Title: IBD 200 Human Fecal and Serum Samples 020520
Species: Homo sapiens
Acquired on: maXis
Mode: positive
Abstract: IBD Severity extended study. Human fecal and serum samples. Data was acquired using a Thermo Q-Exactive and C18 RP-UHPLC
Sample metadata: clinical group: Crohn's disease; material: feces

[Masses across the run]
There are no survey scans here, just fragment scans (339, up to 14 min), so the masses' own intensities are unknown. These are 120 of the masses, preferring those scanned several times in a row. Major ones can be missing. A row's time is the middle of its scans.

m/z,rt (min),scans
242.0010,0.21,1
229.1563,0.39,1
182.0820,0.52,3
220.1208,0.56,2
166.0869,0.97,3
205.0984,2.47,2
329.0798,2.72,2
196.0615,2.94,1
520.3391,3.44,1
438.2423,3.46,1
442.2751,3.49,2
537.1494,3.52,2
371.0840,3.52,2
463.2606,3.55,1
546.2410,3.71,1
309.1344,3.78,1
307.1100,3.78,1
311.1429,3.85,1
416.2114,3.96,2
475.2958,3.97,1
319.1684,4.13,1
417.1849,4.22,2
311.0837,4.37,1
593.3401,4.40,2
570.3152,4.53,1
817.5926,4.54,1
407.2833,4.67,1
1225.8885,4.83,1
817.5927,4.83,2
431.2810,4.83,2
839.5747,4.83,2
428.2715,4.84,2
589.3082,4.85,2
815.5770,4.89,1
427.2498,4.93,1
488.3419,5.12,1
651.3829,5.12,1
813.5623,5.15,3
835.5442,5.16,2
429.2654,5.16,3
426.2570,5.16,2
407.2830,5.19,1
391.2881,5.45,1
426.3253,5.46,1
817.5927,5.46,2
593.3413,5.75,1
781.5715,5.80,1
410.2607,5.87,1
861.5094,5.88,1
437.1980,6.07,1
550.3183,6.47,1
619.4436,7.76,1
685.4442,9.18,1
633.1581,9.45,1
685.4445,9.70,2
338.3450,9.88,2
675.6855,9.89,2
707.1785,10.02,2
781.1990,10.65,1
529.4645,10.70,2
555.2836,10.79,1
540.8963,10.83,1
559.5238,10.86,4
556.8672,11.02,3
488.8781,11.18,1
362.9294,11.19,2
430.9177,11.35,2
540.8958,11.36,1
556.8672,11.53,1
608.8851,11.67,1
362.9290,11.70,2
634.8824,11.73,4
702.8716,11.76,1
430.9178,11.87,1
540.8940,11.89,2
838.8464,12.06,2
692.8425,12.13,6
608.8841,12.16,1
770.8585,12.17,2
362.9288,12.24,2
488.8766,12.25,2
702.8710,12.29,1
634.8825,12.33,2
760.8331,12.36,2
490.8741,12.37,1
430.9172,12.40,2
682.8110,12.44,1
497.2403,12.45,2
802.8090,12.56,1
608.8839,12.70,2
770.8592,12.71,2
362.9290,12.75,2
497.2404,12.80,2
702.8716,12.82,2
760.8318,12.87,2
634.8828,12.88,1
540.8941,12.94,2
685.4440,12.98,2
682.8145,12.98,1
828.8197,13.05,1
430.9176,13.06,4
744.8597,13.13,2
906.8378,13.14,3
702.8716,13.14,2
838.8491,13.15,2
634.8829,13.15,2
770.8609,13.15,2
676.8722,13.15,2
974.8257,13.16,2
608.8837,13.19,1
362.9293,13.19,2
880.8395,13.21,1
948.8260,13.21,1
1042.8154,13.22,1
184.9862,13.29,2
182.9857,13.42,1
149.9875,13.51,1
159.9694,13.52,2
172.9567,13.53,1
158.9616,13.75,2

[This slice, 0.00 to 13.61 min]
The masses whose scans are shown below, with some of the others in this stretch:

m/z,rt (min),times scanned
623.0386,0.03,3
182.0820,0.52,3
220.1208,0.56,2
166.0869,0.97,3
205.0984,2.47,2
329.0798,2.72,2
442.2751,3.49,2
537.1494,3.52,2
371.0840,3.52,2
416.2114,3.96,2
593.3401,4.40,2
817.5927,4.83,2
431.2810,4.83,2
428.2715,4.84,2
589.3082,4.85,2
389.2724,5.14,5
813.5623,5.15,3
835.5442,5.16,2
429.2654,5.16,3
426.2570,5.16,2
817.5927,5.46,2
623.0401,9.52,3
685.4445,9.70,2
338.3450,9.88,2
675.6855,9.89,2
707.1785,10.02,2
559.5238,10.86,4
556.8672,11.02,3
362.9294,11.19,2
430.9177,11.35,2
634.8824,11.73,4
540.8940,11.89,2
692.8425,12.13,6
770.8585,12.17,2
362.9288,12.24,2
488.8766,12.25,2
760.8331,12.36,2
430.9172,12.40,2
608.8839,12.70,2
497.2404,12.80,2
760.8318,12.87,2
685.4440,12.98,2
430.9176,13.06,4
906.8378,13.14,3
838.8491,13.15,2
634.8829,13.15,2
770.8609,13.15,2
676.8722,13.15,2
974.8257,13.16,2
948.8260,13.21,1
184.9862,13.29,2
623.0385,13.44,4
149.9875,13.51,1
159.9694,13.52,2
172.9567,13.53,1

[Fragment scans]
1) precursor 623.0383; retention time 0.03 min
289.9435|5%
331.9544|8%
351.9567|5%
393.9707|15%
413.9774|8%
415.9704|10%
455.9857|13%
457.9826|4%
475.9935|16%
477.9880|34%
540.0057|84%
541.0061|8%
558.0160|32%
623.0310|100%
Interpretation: Reads as inorganic or metal-containing ion. This scan alone may not settle the call.

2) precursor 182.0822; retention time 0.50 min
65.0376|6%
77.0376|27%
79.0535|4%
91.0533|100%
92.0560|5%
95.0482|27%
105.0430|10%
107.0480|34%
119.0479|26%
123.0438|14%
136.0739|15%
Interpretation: [M+H]+ of C9H11NO3; best candidate, uncertain: Tyrosine, NC(Cc1ccc(O)cc1)C(=O)O. Class: Carboxylic acids and derivatives.
Peak assignments: m/z 65.0376 C5H5+; m/z 77.0376 C6H5+; m/z 79.0535 C6H7+; m/z 91.0533 C7H7+; m/z 95.0482 C6H7O+; m/z 107.0480 C7H7O+; m/z 119.0479 C8H7O+; m/z 123.0438 C7H7O2+; m/z 136.0739 C8H10NO+
Chance of each structure for C9H11NO3 [M+H]+: Tyrosine, NC(Cc1ccc(O)cc1)C(=O)O, p=0.62; none of these, p=0.38

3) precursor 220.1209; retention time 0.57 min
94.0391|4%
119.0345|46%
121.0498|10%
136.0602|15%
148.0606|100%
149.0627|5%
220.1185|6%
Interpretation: C10H14N5O+; most likely C10H13N5O as [M+H]+. No structure assigned.
Peak assignments: m/z 119.0345 C5H3N4+; m/z 121.0498 C5H5N4+; m/z 136.0602 C5H6N5+; m/z 148.0606 C6H6N5+; m/z 220.1185 precursor
Chance of each structure for C10H13N5O [M+H]+: Zeatin, CC(=CCNc1nc[nH]c2ncnc1-2)CO, p=0.23; none of these, p=0.77

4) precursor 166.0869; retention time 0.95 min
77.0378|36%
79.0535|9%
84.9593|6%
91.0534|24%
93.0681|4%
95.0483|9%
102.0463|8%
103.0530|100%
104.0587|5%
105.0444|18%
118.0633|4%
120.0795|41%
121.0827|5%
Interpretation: [M+H]+ of C9H11NO2; best candidate, uncertain: Phenylalanine, NC(Cc1ccccc1)C(=O)O.
Peak assignments: m/z 77.0378 C6H5+; m/z 79.0535 C6H7+; m/z 91.0534 C7H7+; m/z 93.0681 C7H9+; m/z 95.0483 C6H7O+; m/z 103.0530 C8H7+; m/z 120.0795 C8H10N+
Chance of each structure for C9H11NO2 [M+H]+: Phenylalanine, NC(Cc1ccccc1)C(=O)O, p=0.67; none of these, p=0.33

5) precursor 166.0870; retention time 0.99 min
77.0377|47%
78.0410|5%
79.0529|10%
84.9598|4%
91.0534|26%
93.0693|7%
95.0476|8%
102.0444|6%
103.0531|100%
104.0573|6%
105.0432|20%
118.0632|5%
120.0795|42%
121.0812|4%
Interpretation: [M+H]+ of C9H11NO2; best candidate, uncertain: Phenylalanine, NC(Cc1ccccc1)C(=O)O.
Peak assignments: m/z 77.0377 C6H5+; m/z 79.0529 C6H7+; m/z 91.0534 C7H7+; m/z 93.0693 C7H9+; m/z 95.0476 C6H7O+; m/z 103.0531 C8H7+; m/z 118.0632 C8H8N+; m/z 120.0795 C8H10N+
Chance of each structure for C9H11NO2 [M+H]+: Phenylalanine, NC(Cc1ccccc1)C(=O)O, p=0.67; none of these, p=0.33

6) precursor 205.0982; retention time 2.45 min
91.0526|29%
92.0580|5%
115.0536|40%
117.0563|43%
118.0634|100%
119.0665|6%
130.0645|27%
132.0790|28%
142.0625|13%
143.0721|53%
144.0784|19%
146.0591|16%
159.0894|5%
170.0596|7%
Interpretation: [M+H]+ of C11H12N2O2; best candidate, uncertain: Tryptophan, NC(Cc1c[nH]c2ccccc12)C(=O)O.
Peak assignments: m/z 91.0526 C7H7+; m/z 115.0536 C9H7+; m/z 118.0634 C8H8N+; m/z 130.0645 C9H8N+; m/z 132.0790 C9H10N+; m/z 142.0625 C10H8N+; m/z 146.0591 C9H8NO+; m/z 159.0894 C10H11N2+; m/z 170.0596 C11H8NO+
Chance of each structure for C11H12N2O2 [M+H]+: Tryptophan, NC(Cc1c[nH]c2ccccc12)C(=O)O, p=0.51; none of these, p=0.49

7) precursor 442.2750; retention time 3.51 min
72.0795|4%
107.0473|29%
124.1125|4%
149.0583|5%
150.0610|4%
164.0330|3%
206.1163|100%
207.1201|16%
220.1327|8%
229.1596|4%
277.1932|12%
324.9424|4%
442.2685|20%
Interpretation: C25H36N3O4+; most likely C25H35N3O4 as [M+H]+. No structure assigned. Class: Phenols.
Peak assignments: m/z 72.0795 C4H10N+; m/z 107.0473 C7H7O+; m/z 149.0583 C9H9O2+; m/z 206.1163 C12H16NO2+; m/z 220.1327 C13H18NO2+; m/z 277.1932 C21H25+; m/z 442.2685 precursor
Chance of each structure for C25H35N3O4 [M+H]+: NCCCCN(CCCNC(=O)CCc1ccc(O)cc1)C(=O)CCc1ccc(O)cc1 (in silico), p=0.11; O=C(CCc1ccc(O)cc1)NCCCCNCCCNC(=O)CCc1ccc(O)cc1 (in silico), p=0.05; none of these, p=0.84

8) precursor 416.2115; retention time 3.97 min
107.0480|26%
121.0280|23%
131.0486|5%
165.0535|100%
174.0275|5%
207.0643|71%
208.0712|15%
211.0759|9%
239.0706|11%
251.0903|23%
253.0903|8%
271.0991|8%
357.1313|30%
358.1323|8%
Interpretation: Best ion formula, uncertain: C23H30NO6+.
Peak assignments: m/z 107.0480 C7H7O+; m/z 121.0280 C7H5O2+; m/z 131.0486 C9H7O+; m/z 165.0535 C9H9O3+; m/z 207.0643 C11H11O4+; m/z 211.0759 C14H11O2+; m/z 239.0706 C15H11O3+; m/z 251.0903 C13H15O5+; m/z 357.1313 C20H21O6+

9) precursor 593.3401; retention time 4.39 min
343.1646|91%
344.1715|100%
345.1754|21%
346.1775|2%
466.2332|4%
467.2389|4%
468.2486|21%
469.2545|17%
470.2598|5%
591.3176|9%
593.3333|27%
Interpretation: C33H45N4O6+; most likely C33H44N4O6 as [M+H]+. No structure assigned. Class: Tetrapyrroles and derivatives.
Peak assignments: m/z 344.1715 C22H22N3O+; m/z 467.2389 C28H35O6+; m/z 469.2545 C28H37O6+; m/z 593.3333 precursor
Chance of each structure for C33H44N4O6 [M+H]+: CCC1=C(C)C(=O)NC1CC1=NC(=Cc2[nH]c(CC3NC(=O)C(CC)C3C)c(C)c2CCC(=O)O)C(CCC(=O)O)=C1C (in silico), p=0.12; CCC=C(C)C(Cc1[nH]c(C=C2N=C(CC3NC(=O)C(C)=C3CC)C(C)=C2CCC(=O)O)c(CCC(=O)O)c1C)NC=O, p=0.04; none of these, p=0.84

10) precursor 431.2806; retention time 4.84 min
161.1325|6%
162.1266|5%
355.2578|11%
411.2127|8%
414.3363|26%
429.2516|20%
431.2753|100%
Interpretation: Best ion formula, uncertain: C24H40NaO5+. This scan alone may not settle the call.

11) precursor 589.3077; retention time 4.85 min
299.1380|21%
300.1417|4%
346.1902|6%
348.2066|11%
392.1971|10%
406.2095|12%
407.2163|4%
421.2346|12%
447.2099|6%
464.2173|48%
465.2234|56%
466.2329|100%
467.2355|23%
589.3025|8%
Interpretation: Best ion formula, uncertain: C33H41N4O6+. Class: Tetrapyrroles and derivatives. This scan alone may not settle the call.
Peak assignments: m/z 447.2099 C28H31O5+; m/z 465.2234 C28H33O6+; m/z 589.3025 precursor

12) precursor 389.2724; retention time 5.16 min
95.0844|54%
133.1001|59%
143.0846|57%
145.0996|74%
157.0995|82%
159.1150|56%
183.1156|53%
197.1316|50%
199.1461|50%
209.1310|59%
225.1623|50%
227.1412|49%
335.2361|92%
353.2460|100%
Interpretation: [M+H-H2O]+ of C24H38O5, probably 7-Ketodeoxycholic acid, CC(CCC(=O)O)C1CCC2C3C(=O)CC4CC(O)CCC4(C)C3CC(O)C12C. Class: Steroids and steroid derivatives.
Peak assignments: m/z 95.0844 C7H11+; m/z 133.1001 C10H13+; m/z 143.0846 C11H11+; m/z 145.0996 C11H13+; m/z 157.0995 C12H13+; m/z 159.1150 C12H15+; m/z 183.1156 C14H15+; m/z 197.1316 C15H17+; m/z 199.1461 C15H19+; m/z 209.1310 C16H17+; m/z 225.1623 C17H21+; m/z 227.1412 C16H19O+; m/z 335.2361 C24H31O+; m/z 353.2460 C24H33O2+
Chance of each structure: 7-Ketodeoxycholic acid, CC(CCC(=O)O)C1CCC2C3C(=O)CC4CC(O)CCC4(C)C3CC(O)C12C as [M+H-H2O]+, p=0.72; 9(11),(5beta)-Cholenic acid-3alpha-ol-12-one, CC(CCC(=O)O)C1CCC2C3CCC4CC(O)CCC4(C)C3=CC(=O)C12C as [M+H]+, p=0.04; none of these, p=0.24

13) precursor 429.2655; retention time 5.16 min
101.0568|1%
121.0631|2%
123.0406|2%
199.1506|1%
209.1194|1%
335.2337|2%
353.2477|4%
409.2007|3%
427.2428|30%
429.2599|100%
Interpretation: Best ion formula, uncertain: C24H38NaO5+. This scan alone may not settle the call.

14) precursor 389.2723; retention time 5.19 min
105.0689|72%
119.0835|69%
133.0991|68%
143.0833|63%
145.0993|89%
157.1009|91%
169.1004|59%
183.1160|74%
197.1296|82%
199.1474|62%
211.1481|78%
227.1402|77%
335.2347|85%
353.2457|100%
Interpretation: [M+H-H2O]+ of C24H38O5; best candidate, uncertain: 7-Ketodeoxycholic acid, CC(CCC(=O)O)C1CCC2C3C(=O)CC4CC(O)CCC4(C)C3CC(O)C12C.
Peak assignments: m/z 105.0689 C8H9+; m/z 119.0835 C9H11+; m/z 133.0991 C10H13+; m/z 143.0833 C11H11+; m/z 145.0993 C11H13+; m/z 157.1009 C12H13+; m/z 169.1004 C13H13+; m/z 183.1160 C14H15+; m/z 197.1296 C15H17+; m/z 199.1474 C15H19+; m/z 211.1481 C16H19+; m/z 227.1402 C16H19O+; m/z 335.2347 C24H31O+; m/z 353.2457 C24H33O2+
Chance of each structure: 7-Ketodeoxycholic acid, CC(CCC(=O)O)C1CCC2C3C(=O)CC4CC(O)CCC4(C)C3CC(O)C12C as [M+H-H2O]+, p=0.70; 9(11),(5beta)-Cholenic acid-3alpha-ol-12-one, CC(CCC(=O)O)C1CCC2C3CCC4CC(O)CCC4(C)C3=CC(=O)C12C as [M+H]+, p=0.04; none of these, p=0.26

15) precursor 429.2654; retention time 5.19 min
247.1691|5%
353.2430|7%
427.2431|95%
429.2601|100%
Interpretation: Best ion formula, uncertain: C24H38NaO5+. This scan alone may not settle the call.

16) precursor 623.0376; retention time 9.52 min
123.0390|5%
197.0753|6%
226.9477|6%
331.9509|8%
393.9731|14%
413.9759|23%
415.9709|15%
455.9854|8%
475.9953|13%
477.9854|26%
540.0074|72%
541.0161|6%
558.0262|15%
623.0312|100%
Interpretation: Reads as inorganic or metal-containing ion. This scan alone may not settle the call.

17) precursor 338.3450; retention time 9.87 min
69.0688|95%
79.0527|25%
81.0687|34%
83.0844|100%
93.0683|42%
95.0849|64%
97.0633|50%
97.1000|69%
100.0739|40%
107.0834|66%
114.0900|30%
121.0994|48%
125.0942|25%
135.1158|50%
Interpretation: A weak lead: FA 22:1 amide, C22H43NO, [M+H]+.
Peak assignments: m/z 69.0688 C5H9+; m/z 79.0527 C6H7+; m/z 81.0687 C6H9+; m/z 83.0844 C6H11+; m/z 93.0683 C7H9+; m/z 95.0849 C7H11+; m/z 97.0633 C6H9O+; m/z 97.1000 C7H13+; m/z 100.0739 C5H10NO+; m/z 107.0834 C8H11+; m/z 114.0900 C6H12NO+; m/z 121.0994 C9H13+; m/z 125.0942 C8H13O+; m/z 135.1158 C10H15+

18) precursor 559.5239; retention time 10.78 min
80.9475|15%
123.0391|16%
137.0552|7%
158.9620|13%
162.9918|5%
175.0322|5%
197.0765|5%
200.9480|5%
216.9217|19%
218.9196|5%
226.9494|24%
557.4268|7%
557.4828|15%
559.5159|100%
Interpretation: Reads as inorganic or metal-containing ion. This scan alone may not settle the call.

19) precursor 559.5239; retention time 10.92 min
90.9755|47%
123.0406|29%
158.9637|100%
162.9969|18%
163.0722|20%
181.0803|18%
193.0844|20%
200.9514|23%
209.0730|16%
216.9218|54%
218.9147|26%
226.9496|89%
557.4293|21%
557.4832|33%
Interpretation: Reads as inorganic or metal-containing ion. This scan alone may not settle the call.

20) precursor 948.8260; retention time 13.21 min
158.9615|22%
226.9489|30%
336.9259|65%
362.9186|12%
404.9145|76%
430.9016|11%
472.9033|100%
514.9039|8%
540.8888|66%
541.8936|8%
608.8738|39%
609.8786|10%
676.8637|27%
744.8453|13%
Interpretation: Probably not a sample metabolite as such: salt cluster ion, C11H16O28PNa14+. This scan alone may not settle the call.

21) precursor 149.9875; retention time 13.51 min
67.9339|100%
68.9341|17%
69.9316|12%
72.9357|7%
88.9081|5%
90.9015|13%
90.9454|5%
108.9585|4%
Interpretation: Reads as inorganic or metal-containing ion.

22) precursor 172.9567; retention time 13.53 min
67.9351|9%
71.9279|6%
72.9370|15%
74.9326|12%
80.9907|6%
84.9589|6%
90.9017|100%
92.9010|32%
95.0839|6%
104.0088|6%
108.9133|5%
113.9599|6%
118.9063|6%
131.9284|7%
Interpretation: Reads as inorganic or metal-containing ion.

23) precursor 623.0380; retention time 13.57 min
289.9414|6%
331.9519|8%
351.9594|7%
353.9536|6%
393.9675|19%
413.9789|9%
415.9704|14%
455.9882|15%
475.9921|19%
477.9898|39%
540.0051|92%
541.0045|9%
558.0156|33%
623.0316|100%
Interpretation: Reads as inorganic or metal-containing ion. This scan alone may not settle the call.

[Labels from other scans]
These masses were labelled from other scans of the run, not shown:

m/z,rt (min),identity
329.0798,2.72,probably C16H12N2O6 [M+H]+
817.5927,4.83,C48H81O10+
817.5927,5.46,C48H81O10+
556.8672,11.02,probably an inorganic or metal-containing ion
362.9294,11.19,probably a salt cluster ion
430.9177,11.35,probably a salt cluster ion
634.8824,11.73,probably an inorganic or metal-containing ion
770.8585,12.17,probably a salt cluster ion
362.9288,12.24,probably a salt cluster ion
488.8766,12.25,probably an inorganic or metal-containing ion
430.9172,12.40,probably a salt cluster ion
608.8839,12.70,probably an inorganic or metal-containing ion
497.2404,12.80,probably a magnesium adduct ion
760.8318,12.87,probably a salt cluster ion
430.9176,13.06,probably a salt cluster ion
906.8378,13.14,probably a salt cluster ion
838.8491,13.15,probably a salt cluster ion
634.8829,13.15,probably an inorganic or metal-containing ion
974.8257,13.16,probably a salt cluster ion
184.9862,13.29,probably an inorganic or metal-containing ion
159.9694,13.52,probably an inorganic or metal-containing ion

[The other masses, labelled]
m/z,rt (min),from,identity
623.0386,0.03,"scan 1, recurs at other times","probably an inorganic or metal-containing ion (perhaps background, or a peak's tail)"
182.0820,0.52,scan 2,"tentatively Tyrosine, C9H11NO3 [M+H]+"
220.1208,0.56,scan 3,probably C10H13N5O [M+H]+
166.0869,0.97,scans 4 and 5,"tentatively Phenylalanine, C9H11NO2 [M+H]+"
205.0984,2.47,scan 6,"tentatively Tryptophan, C11H12N2O2 [M+H]+"
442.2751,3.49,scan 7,probably C25H35N3O4 [M+H]+
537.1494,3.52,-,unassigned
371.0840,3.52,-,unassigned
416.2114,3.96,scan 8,tentatively C23H30NO6+
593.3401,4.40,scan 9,probably C33H44N4O6 [M+H]+
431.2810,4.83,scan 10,tentatively C24H40NaO5+
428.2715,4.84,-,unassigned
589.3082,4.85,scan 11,tentatively C33H41N4O6+
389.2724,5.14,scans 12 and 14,"likely 7-Ketodeoxycholic acid, C24H38O5 [M+H-H2O]+"
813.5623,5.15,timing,probably [2M+H]+ of the molecule that gives 389.2724 (likely 7-Ketodeoxycholic acid)
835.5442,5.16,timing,probably [2M+Na]+ of the molecule that gives 389.2724 (likely 7-Ketodeoxycholic acid)
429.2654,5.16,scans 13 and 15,tentatively C24H38NaO5+
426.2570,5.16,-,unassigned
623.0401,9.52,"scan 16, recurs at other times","probably an inorganic or metal-containing ion (perhaps background, or a peak's tail)"
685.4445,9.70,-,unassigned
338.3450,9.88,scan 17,"tentatively FA 22:1 amide, C22H43NO [M+H]+, usually a lab contaminant"
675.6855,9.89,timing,"probably [2M+H]+ of the molecule that gives 338.3450 (tentatively FA 22:1 amide), usually a lab contaminant"
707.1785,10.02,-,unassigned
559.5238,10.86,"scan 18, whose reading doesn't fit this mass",unassigned
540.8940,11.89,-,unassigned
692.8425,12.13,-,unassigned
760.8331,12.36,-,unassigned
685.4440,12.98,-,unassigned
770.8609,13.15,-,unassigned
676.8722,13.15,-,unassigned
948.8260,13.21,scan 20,probably a salt cluster ion
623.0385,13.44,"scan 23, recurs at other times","probably an inorganic or metal-containing ion (perhaps background, or a peak's tail)"
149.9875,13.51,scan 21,probably an inorganic or metal-containing ion
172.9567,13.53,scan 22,probably an inorganic or metal-containing ion

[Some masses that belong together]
- At 5.14 min, 3 masses probably come from one molecule, likely 7-Ketodeoxycholic acid (C24H38O5): 389.2724 [M+H-H2O]+, 813.5623 [2M+H]+ and 835.5442 [2M+Na]+.
- At 9.88 min, 2 masses probably come from one molecule, tentatively FA 22:1 amide (C22H43NO), usually a lab contaminant: 338.3450 [M+H]+ and 675.6855 [2M+H]+.